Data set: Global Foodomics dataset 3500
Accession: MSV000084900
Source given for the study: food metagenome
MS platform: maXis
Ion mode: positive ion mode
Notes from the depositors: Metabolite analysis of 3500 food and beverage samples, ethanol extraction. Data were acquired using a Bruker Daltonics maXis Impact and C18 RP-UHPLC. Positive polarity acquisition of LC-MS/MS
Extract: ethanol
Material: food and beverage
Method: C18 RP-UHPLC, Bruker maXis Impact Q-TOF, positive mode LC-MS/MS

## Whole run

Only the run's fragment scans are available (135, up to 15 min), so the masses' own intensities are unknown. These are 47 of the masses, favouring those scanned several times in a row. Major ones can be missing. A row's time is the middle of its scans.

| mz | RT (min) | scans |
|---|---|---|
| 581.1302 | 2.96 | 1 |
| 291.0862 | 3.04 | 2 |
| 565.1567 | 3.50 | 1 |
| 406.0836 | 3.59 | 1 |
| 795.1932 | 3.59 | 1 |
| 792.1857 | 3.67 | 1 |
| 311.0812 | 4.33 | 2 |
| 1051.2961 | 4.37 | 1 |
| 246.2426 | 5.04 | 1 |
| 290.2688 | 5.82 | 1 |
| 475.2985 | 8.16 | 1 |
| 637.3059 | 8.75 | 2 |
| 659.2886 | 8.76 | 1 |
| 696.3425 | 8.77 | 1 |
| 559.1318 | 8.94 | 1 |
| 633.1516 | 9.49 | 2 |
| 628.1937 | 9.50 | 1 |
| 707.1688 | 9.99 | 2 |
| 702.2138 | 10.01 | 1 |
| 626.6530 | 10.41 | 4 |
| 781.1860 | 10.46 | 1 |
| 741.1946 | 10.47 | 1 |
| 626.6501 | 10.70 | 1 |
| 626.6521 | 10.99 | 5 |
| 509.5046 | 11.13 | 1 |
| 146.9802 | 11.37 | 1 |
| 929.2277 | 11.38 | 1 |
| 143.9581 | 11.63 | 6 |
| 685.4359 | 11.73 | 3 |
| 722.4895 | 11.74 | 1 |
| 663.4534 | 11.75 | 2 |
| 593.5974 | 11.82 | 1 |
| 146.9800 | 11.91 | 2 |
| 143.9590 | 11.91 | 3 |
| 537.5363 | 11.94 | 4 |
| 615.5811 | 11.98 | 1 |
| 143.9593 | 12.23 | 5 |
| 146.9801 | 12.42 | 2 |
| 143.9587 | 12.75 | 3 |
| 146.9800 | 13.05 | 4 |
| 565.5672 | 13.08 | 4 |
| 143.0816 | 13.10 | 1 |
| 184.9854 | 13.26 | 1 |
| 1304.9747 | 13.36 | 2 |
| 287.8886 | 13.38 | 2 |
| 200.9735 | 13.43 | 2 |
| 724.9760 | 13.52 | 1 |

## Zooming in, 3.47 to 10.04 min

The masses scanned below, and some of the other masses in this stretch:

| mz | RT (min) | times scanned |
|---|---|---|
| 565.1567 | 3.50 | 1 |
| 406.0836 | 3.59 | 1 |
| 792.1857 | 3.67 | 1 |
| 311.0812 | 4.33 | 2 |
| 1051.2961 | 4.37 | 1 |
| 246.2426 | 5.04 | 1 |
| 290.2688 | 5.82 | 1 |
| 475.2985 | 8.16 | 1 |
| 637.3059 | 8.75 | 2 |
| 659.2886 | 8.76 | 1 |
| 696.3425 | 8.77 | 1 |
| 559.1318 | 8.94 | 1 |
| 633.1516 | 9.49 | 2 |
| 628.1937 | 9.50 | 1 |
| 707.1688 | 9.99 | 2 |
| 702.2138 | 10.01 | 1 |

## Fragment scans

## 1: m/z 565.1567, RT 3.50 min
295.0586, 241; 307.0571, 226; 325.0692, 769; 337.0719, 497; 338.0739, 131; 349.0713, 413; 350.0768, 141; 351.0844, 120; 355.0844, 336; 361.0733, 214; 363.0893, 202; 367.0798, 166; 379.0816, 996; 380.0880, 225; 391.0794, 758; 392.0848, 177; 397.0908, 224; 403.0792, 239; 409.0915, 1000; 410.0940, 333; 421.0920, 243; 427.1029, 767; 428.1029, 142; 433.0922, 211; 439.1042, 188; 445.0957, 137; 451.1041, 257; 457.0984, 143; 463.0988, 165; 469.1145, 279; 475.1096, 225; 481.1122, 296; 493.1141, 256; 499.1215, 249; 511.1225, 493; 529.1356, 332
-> Ion formula C26H29O14+; adduct and structure open. Estimated probability 1.00. Class: Flavonoids.
Fragment ions: 295.0586: C17H11O5+; 325.0692: C18H13O6+; 337.0719: C19H13O6+; 351.0844: C20H15O6+; 367.0798: C20H15O7+; 380.0880: C21H16O7+•; 397.0908: C21H17O8+; 403.0792: C23H15O7+; 421.0920: C23H17O8+; 427.1029: C22H19O9+; 433.0922: C24H17O8+; 439.1042: C23H19O9+; 445.0957: C18H21O13+; 451.1041: C24H19O9+; 457.0984: C19H21O13+; 469.1145: C24H21O10+; 475.1096: C19H23O14+; 481.1122: C25H21O10+; 493.1141: C26H21O10+; 499.1215: C25H23O11+; 511.1225: C26H23O11+; 529.1356: C26H25O12+

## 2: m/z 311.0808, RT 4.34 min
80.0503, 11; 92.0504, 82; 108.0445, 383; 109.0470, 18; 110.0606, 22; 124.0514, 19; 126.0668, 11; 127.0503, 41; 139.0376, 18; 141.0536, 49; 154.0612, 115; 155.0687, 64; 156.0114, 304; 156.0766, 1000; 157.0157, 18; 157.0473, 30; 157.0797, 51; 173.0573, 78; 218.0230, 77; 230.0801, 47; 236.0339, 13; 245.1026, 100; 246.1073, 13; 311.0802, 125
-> [M+H]+ of C12H14N4O4S, probably Sulfadimethoxine, COc1cc(NS(=O)(=O)c2ccc(N)cc2)nc(OC)n1. Estimated probability 0.79. Class: Benzene and substituted derivatives.
Fragment ions: 92.0504: C6H6N+ (piece *c1ccc(N)cc1); 108.0445: C6H6NO+; 127.0503: C5H7N2O2+; 154.0612: C6H8N3O2+ (piece *Nc1cc(OC)nc(OC)n1); 156.0114: C6H6NO2S+ (piece *S(=O)(=O)c1ccc(N)cc1); 156.0766: C6H10N3O2+ (piece *Nc1cc(OC)nc(OC)n1); 218.0230: C6H8N3O4S+ (piece *S(=O)(=O)Nc1cc(OC)nc(OC)n1); 245.1026: C12H13N4O2+; 311.0802: precursor
Candidates for C12H14N4O4S [M+H]+, with the chance of each: Sulfadimethoxine, COc1cc(NS(=O)(=O)c2ccc(N)cc2)nc(OC)n1 0.79; sulphamoprine, COc1cc(OC)nc(NS(=O)(=O)c2ccc(N)cc2)n1 0.09; Sulfadoxine, COc1ncnc(NS(=O)(=O)c2ccc(N)cc2)c1OC 0.05; other 0.07

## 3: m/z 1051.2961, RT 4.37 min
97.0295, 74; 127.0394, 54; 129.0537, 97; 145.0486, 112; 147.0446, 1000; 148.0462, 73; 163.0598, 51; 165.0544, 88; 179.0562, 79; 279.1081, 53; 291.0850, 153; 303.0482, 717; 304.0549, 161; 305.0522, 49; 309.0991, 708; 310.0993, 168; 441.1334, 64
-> C47H55O27+; most likely C47H54O27 as [M+H]+. No structure assigned. Estimated probability 0.96. Class: Flavonoids.
Fragment ions: 127.0394: C6H7O3+; 129.0537: C6H9O3+; 145.0486: C6H9O4+; 147.0446: C9H7O2+; 163.0598: C6H11O5+; 165.0544: C9H9O3+; 279.1081: C11H19O8+; 291.0850: C15H15O6+; 303.0482: C15H11O7+; 310.0993: C22H14O2+•; 441.1334: C27H21O6+
Candidates for C47H54O27 [M+H]+, with the chance of each: Camelliquercetiside A, CC1OC(OCC2OC(Oc3c(-c4ccc(O)c(O)c4)oc4cc(O)cc(O)c4c3=O)C(OC(=O)C=Cc3ccc(O)cc3)C(OC3OCC(O)C(O)C3O)C2O)C(O)C(OC2OC(CO)C(O)C(O)C2O)C1O 0.11; other 0.89

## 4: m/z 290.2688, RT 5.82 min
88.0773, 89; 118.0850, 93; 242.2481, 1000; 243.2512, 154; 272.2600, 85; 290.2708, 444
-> Ion formula probably C16H36NO3+. This spectrum alone may not be enough to confirm it. Estimated probability 0.73.
Fragment ions: 242.2481: C15H32NO+; 290.2708: precursor
Candidates for C16H36NO3 [M]+, with the chance of each: dodecyl-hydroxy-bis(2-hydroxyethyl)azanium, CCCCCCCCCCCC[N+](O)(CCO)CCO 0.27; other 0.73

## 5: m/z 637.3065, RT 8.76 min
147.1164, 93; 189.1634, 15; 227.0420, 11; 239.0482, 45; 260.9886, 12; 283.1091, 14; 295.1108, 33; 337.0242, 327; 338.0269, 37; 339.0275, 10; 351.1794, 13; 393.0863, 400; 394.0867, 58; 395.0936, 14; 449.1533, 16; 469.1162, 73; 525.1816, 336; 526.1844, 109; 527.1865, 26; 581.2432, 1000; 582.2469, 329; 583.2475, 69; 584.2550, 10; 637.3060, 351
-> Ion formula probably C33H51O8P2+. Estimated probability 0.58.
Fragment ions: 147.1164: C11H15+; 393.0863: C15H23O8P2+; 469.1162: C21H27O8P2+; 525.1816: C25H35O8P2+; 581.2432: C29H43O8P2+; 637.3060: precursor
Candidates for C33H50O8P2 [M+H]+, with the chance of each: CC(C)(C)c1ccc(OP2(=O)OCC3(CO2)COP(=O)(Oc2ccc(C(C)(C)C)cc2C(C)(C)C)OC3)c(C(C)(C)C)c1 0.47; other 0.53

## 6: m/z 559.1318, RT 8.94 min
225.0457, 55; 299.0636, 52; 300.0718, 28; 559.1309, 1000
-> Ion formula probably C25H25ClFN6O4S+. Estimated probability 0.53.
Candidates for C25H24ClFN6O4S [M+H]+, with the chance of each: COc1ccc(Cl)c(Nc2nc3ccccc3nc2NS(=O)(=O)c2cccc(NC(=O)CNCCF)c2)c1 0.12; other 0.88

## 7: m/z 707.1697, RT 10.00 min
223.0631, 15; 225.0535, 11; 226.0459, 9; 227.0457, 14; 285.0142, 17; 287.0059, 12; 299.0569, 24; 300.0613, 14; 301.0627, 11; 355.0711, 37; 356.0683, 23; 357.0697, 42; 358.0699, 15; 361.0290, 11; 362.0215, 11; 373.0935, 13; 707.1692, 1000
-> Reads as siloxane background ion. A better scan would help confirm this. Estimated probability 0.93.

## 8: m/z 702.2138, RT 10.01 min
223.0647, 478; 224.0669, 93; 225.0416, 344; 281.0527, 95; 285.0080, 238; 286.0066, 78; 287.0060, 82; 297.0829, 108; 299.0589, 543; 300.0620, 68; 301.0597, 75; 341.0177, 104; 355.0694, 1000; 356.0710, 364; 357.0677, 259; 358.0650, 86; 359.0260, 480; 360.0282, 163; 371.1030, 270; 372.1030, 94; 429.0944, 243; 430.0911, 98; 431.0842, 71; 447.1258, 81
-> Reads as siloxane background ion. Estimated probability 0.95.

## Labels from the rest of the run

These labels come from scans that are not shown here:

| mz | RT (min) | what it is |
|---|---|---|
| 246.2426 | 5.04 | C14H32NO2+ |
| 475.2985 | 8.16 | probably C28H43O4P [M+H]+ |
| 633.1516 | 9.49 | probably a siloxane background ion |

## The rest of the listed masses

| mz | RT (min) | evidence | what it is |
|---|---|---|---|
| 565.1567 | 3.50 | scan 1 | C26H29O14+ |
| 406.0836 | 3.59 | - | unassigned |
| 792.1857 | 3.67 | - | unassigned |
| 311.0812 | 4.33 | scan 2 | likely Sulfadimethoxine, C12H14N4O4S [M+H]+, often an added standard |
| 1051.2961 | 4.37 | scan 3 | probably C47H54O27 [M+H]+ |
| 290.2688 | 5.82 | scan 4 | tentatively C16H36NO3+ |
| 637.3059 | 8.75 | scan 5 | tentatively C33H51O8P2+ |
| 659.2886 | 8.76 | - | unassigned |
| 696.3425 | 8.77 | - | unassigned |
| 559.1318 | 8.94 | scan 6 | tentatively C25H25ClFN6O4S+ |
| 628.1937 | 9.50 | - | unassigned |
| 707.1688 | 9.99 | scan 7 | probably a siloxane background ion |
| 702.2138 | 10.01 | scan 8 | probably a siloxane background ion |